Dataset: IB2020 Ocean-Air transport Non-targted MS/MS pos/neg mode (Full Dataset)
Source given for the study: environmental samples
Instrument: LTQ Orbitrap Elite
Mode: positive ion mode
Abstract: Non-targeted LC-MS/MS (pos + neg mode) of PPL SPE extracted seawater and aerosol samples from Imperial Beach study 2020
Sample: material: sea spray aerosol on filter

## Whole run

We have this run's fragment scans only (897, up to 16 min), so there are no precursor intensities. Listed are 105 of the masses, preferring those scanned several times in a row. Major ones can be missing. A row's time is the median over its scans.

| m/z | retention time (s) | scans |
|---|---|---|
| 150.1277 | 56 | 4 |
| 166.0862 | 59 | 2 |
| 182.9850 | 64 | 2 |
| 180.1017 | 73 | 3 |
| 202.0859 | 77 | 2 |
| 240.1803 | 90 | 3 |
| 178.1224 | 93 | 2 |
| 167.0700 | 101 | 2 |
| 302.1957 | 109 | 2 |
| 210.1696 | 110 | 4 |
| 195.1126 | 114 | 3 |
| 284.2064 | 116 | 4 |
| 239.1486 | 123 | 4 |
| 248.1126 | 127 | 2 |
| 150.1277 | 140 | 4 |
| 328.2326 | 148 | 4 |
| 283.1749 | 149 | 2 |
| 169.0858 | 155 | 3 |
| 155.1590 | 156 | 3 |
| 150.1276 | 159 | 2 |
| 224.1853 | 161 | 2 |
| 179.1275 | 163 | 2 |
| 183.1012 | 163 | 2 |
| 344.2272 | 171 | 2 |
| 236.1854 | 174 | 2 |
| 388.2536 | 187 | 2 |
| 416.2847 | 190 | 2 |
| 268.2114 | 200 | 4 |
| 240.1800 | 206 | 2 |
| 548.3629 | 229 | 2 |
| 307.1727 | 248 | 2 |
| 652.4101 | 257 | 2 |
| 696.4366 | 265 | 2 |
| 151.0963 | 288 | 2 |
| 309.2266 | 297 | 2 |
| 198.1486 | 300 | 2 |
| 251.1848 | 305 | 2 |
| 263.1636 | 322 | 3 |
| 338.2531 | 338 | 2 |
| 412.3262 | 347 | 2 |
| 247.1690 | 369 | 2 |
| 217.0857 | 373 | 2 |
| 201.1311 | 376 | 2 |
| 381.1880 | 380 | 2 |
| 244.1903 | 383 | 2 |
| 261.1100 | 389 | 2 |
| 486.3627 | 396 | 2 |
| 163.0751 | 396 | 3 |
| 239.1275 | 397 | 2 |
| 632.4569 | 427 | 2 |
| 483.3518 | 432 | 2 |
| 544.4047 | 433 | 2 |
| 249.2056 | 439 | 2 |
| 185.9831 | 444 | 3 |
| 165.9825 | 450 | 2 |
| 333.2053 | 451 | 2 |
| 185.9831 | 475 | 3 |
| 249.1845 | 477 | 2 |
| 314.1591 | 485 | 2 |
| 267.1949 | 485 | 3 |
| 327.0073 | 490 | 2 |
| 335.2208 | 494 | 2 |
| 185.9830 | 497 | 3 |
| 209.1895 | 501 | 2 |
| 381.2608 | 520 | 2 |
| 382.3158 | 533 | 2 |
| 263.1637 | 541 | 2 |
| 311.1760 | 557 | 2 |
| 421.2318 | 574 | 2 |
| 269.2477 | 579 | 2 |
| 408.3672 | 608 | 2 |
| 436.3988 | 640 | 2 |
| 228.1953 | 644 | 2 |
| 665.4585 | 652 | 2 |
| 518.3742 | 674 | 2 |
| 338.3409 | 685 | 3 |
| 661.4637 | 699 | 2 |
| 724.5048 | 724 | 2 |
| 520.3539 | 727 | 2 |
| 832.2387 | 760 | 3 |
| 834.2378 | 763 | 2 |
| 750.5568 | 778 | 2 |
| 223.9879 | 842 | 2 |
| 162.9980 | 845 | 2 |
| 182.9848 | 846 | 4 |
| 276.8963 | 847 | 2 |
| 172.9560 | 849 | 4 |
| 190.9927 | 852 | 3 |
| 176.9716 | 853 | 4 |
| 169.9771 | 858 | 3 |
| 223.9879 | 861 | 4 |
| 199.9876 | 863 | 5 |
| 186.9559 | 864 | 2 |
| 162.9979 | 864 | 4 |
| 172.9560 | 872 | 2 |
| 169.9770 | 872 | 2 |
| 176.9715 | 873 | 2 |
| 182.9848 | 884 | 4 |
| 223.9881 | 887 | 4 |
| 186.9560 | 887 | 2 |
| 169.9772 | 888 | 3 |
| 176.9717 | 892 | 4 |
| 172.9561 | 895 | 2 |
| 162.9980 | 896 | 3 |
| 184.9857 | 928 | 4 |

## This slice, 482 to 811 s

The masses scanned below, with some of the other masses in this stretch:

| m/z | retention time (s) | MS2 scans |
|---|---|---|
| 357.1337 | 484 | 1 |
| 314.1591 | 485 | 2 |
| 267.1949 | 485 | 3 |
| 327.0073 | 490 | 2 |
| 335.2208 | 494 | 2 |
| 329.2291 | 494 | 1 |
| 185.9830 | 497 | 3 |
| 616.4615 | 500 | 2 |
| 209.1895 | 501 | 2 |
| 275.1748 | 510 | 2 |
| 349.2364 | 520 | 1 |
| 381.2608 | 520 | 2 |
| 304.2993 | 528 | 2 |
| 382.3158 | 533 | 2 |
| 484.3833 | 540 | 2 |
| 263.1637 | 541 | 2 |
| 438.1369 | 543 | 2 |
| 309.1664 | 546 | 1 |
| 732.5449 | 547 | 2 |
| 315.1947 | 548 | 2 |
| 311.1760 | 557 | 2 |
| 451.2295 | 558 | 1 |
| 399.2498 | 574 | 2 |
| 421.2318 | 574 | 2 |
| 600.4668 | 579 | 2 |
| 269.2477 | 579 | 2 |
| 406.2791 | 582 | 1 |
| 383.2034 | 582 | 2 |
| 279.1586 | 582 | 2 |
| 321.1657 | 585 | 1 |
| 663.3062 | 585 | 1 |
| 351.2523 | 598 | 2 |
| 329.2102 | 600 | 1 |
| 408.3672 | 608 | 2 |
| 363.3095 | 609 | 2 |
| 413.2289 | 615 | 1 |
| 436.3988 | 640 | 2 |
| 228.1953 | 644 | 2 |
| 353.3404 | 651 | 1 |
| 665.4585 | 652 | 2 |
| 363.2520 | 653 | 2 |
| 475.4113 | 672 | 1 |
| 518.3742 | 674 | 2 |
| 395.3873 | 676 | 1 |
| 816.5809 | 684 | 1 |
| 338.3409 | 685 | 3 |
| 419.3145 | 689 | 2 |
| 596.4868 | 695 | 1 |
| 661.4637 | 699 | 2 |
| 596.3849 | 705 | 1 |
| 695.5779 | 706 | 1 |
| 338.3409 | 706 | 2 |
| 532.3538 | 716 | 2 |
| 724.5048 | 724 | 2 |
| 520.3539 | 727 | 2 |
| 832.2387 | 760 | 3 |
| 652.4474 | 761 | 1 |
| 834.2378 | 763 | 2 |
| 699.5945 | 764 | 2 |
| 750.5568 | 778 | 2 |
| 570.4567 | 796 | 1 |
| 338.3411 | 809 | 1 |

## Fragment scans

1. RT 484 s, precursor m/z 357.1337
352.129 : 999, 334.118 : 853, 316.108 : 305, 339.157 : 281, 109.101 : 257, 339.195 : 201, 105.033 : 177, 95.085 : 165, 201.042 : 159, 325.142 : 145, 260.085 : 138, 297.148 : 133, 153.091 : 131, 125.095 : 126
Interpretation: By mass alone: 153.091 C9H13O2+, 125.095 C8H13O+, 109.101 C8H13+, 95.085 C7H11+.

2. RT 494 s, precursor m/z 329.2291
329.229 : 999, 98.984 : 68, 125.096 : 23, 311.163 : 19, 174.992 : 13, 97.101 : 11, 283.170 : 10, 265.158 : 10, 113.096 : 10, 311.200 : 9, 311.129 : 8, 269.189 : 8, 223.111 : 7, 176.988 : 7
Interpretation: Ion formula C16H34NaO5+; adduct and structure open. This ion alone may not settle the call.

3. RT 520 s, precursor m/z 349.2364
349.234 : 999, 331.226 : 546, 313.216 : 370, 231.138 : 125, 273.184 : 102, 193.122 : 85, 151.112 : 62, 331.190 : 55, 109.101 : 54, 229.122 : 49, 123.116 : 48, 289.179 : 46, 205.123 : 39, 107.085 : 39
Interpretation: [M+H]+ of C21H32O4; a weak lead is Cannabiripsol, CCCCCc1cc(O)c2c(c1)OC(C)(C)C1CCC(C)(O)C(O)C21 or something close to it. (p = 0.51).
Chance of each structure for C21H32O4 [M+H]+:
Cannabiripsol, CCCCCc1cc(O)c2c(c1)OC(C)(C)C1CCC(C)(O)C(O)C21 (41%)
something else (59%)
Peak assignments:
107.085 C8H11+
109.101 C8H13+
123.116 C9H15+
151.112 C10H15O+
193.122 C12H17O2+
231.138 C15H19O2+
273.184 C18H25O2+
289.179 C18H25O3+
313.216 C21H29O2+
331.226 C21H31O3+
349.234 C21H33O4+ (precursor)

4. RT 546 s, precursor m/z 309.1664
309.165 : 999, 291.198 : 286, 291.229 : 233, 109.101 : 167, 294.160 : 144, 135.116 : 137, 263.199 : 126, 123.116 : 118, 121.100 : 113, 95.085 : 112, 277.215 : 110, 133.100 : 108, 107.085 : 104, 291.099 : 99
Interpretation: Ion formula C15H26NaO5+; adduct and structure open. This ion alone may not settle the call. (p = 0.94).
Peak assignments:
95.085 C7H11+
107.085 C8H11+
109.101 C8H13+
121.100 C9H13+
123.116 C9H15+
133.100 C10H13+
135.116 C10H15+
309.165 C15H26NaO5+ (precursor)

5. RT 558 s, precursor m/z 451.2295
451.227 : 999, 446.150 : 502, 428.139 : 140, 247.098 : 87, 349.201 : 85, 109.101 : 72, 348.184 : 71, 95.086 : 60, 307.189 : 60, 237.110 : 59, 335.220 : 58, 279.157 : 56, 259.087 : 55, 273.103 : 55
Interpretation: Best ion formula, uncertain: C22H36NaO8+. This ion alone may not settle the call.

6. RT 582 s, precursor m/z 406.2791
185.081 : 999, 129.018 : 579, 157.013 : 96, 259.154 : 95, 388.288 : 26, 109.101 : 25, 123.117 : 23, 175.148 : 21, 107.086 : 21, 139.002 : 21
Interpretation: Ion C20H40NO7+, likely [M+NH4]+ of C20H36O7; structure open. (p = 0.97). Likely class: Carboxylic acids and derivatives.
Chance of each structure for C20H36O7 [M+NH4]+:
CCCCCCOC(=O)C(O)(CC(=O)OCCCC)CC(=O)OCCCC (28%)
CCCCCCOC(=O)CC(O)(CC(=O)OCCCC)C(=O)OCCCC (in silico) (15%)
tributyl 2-ethoxypropane-1,2,3-tricarboxylate, CCCCOC(=O)CC(CC(=O)OCCCC)(OCC)C(=O)OCCCC (4%)
something else (53%)
Peak assignments:
129.018 C5H5O4+
157.013 C6H5O5+
185.081 C9H13O4+
259.154 C13H23O5+

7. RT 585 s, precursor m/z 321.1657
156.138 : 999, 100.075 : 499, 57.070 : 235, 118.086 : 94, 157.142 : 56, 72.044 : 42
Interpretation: By mass alone: 156.138 C9H18NO+, 118.086 C5H12NO2+, 100.075 C5H10NO+, 57.070 C4H9+. Formula candidates: C13H25N2O7+ 0.16; C14H29N2O2S2+ 0.12.

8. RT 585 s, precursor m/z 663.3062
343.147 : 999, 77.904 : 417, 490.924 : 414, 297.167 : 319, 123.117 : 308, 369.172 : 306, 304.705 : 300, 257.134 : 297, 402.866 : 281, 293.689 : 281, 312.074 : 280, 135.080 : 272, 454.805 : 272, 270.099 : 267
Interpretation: By mass alone: 135.080 C9H11O+, 123.117 C9H15+.

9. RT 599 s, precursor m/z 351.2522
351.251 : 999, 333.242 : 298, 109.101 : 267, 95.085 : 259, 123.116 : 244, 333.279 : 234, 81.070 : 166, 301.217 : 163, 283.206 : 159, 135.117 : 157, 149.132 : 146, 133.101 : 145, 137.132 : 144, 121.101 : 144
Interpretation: Ion formula C21H35O4+; adduct and structure open. (p = 1.00).
Peak assignments:
81.070 C6H9+
95.085 C7H11+
109.101 C8H13+
121.101 C9H13+
123.116 C9H15+
133.101 C10H13+
135.117 C10H15+
137.132 C10H17+
149.132 C11H17+
333.242 C21H33O3+
351.251 C21H35O4+ (precursor)

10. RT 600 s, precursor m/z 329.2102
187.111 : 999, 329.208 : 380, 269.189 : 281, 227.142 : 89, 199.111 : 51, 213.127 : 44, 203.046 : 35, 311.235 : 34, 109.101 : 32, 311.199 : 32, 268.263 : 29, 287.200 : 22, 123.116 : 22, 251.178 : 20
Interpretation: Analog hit: 1,4a-dimethyl-9-oxo-7-propan-2-yl-3,4,10,10a-tetrahydro-2H-phenanthrene-1-carboxylic acid | CC(C)c1ccc2c(c1)C(=O)CC1C(C)(C(=O)O)CCCC21C | [M+H]+ | delta +14.0157 | +CH2. So [M+H]+ of C21H28O3. The formula is firmer than the structure.
Peak assignments:
187.111 C13H15O+
199.111 C14H15O+
213.127 C15H17O+
227.142 C16H19O+
269.189 C19H25O+
329.208 C21H29O3+ (precursor)

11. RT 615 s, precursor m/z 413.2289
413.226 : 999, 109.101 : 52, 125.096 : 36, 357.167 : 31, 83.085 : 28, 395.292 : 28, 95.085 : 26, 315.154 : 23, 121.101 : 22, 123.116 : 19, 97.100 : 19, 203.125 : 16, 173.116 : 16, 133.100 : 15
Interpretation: Precursor loses C4H8 to 357.167. By mass alone: 173.116 C9H17O3+, 125.096 C8H13O+, 121.101 C9H13+, 109.101 C8H13+, 95.085 C7H11+, 83.085 C6H11+.

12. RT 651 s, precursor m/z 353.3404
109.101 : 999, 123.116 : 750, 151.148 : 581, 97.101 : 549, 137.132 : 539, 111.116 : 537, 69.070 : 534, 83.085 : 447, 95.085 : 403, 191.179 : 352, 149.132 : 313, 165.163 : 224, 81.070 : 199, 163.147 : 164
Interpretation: Ion C23H45O2+, likely [M+H]+ of C23H44O2; structure open. (p = 0.91).
Peak assignments:
69.070 C5H9+
81.070 C6H9+
83.085 C6H11+
95.085 C7H11+
97.101 C7H13+
109.101 C8H13+
111.116 C8H15+
123.116 C9H15+
137.132 C10H17+
149.132 C11H17+
151.148 C11H19+
163.147 C12H19+
165.163 C12H21+
191.179 C14H23+

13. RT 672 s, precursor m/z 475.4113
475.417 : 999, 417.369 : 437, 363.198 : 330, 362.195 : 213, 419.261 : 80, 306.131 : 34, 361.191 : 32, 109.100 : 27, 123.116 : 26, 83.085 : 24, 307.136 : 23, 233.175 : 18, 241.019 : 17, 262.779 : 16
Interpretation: By mass alone: 123.116 C9H15+, 109.100 C8H13+, 83.085 C6H11+.

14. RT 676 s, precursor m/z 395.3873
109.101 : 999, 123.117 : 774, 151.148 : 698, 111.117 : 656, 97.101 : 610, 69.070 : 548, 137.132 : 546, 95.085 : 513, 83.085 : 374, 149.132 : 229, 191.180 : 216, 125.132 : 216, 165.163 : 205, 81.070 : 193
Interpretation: Ion C26H51O2+, likely [M+H]+ of C26H50O2; structure open. (p = 0.79).
Peak assignments:
69.070 C5H9+
81.070 C6H9+
83.085 C6H11+
95.085 C7H11+
97.101 C7H13+
109.101 C8H13+
111.117 C8H15+
123.117 C9H15+
125.132 C9H17+
137.132 C10H17+
149.132 C11H17+
151.148 C11H19+
165.163 C12H21+

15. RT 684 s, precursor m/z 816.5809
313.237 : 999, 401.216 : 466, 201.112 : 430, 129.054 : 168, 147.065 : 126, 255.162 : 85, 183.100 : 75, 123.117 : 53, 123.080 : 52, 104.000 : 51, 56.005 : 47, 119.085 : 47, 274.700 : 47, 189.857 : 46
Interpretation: By mass alone: 147.065 C6H11O4+, 129.054 C6H9O3+, 123.117 C9H15+, 123.080 C8H11O+.

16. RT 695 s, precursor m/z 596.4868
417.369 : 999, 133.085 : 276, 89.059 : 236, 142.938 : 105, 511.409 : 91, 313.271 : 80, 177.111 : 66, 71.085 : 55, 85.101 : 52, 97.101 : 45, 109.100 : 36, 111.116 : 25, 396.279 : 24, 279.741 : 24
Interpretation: Ion formula C35H66NO6+; adduct and structure open. This scan alone may not settle the call.

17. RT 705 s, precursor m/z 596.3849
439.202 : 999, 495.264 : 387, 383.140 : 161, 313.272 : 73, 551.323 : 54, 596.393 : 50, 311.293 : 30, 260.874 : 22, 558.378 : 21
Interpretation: Formula candidates: C36H55NO4P+ 0.38.

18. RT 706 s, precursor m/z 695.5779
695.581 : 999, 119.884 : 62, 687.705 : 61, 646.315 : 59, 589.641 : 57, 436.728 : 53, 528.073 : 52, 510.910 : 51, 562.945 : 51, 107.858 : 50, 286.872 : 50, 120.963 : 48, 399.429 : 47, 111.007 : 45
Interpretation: Likely inorganic or metal-containing ion. (p = 0.65)

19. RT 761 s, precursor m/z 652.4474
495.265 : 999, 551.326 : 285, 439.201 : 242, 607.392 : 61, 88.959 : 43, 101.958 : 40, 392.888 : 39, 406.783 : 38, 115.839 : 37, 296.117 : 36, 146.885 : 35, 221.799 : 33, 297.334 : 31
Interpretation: Formula candidates: C40H63NO4P+ 0.24.

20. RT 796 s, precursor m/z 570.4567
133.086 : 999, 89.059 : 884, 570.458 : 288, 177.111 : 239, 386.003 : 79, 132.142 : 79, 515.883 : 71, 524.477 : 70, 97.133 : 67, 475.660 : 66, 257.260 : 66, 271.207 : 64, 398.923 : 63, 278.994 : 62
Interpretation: Ion C29H64NO9+, likely [M+NH4]+ of C29H60O9; structure open. This scan alone may not settle the call. (p = 0.81).
Peak assignments:
89.059 C4H9O2+
133.086 C6H13O3+
177.111 C8H17O4+
570.458 C29H64NO9+ (precursor)

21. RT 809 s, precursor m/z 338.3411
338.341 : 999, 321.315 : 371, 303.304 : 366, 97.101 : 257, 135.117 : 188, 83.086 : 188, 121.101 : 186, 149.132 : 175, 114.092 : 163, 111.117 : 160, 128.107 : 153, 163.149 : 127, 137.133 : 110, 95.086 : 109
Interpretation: Ion C22H44NO+, likely [M+H]+ of C22H43NO; structure open. (p = 0.95). Likely class: Fatty Acyls.
Peak assignments:
83.086 C6H11+
95.086 C7H11+
97.101 C7H13+
111.117 C8H15+
114.092 C6H12NO+
121.101 C9H13+
128.107 C7H14NO+
135.117 C10H15+
137.133 C10H17+
149.132 C11H17+
303.304 C22H39+
321.315 C22H41O+
338.341 C22H44NO+ (precursor)

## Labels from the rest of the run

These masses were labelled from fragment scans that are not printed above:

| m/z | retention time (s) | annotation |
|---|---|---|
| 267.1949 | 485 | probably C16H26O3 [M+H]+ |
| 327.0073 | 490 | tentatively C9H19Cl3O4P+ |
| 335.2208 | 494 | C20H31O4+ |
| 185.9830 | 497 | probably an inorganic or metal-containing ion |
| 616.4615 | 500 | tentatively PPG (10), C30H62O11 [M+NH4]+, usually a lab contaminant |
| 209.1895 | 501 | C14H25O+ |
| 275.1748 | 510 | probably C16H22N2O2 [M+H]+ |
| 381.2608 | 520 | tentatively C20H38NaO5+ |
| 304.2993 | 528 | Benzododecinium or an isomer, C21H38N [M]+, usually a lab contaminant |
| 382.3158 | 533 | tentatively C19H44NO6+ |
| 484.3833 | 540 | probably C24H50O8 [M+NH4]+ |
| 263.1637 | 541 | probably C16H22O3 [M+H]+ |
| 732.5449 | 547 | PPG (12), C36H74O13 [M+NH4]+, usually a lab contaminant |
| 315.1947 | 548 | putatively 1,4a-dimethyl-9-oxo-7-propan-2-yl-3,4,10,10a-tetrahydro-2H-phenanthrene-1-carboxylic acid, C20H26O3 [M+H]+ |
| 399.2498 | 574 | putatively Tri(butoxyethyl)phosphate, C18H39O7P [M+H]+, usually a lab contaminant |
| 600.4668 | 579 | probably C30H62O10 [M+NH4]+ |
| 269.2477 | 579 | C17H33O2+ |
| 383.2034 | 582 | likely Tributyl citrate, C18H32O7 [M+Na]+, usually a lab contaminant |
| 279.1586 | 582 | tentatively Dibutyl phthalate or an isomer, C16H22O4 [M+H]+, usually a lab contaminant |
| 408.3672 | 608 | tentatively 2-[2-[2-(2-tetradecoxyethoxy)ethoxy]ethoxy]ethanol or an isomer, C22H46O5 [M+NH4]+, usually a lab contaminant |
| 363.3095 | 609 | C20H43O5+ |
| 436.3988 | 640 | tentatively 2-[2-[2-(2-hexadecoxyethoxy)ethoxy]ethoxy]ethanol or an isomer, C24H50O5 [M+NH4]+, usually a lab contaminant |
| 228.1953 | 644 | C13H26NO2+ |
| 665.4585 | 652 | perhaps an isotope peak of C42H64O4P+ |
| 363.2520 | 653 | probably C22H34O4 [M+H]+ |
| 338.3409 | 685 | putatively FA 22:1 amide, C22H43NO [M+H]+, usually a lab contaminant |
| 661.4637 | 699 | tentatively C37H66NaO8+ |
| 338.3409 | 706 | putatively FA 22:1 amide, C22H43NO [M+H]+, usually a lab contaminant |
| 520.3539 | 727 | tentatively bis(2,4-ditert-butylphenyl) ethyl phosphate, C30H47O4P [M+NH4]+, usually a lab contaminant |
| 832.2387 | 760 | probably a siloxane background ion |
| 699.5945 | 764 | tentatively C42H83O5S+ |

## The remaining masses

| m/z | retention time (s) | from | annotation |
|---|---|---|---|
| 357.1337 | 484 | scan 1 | no label |
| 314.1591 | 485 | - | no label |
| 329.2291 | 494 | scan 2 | probably C16H34NaO5+ |
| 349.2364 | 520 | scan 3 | tentatively Cannabiripsol or an isomer, C21H32O4 [M+H]+ |
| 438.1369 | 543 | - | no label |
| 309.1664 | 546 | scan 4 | probably C15H26NaO5+ |
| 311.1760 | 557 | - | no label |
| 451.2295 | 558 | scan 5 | tentatively C22H36NaO8+ |
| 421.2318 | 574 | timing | probably [M+Na]+ of the molecule that gives 399.2498 (putatively Tri(butoxyethyl)phosphate), usually a lab contaminant |
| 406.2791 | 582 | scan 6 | probably C20H36O7 [M+NH4]+ |
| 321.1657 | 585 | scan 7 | no label |
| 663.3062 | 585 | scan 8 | no label |
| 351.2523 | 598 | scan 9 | C21H35O4+ |
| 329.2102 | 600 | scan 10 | probably C21H28O3 [M+H]+ |
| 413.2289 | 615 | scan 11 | no label |
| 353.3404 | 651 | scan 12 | probably C23H44O2 [M+H]+ |
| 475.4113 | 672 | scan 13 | no label |
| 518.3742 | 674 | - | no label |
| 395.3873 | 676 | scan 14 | probably C26H50O2 [M+H]+ |
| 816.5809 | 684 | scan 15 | no label |
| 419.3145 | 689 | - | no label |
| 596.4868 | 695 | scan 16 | probably C35H66NO6+ |
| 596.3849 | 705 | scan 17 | no label |
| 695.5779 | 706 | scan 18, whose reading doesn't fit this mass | no label |
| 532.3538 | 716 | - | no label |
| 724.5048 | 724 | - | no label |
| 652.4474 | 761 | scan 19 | no label |
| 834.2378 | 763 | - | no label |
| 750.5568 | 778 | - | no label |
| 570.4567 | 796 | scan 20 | probably C29H60O9 [M+NH4]+ |
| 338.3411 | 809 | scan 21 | probably C22H43NO [M+H]+ |

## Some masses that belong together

- At 574 s, 2 masses probably come from one molecule, putatively Tri(butoxyethyl)phosphate (C18H39O7P), usually a lab contaminant: 399.2498 [M+H]+ and 421.2318 [M+Na]+.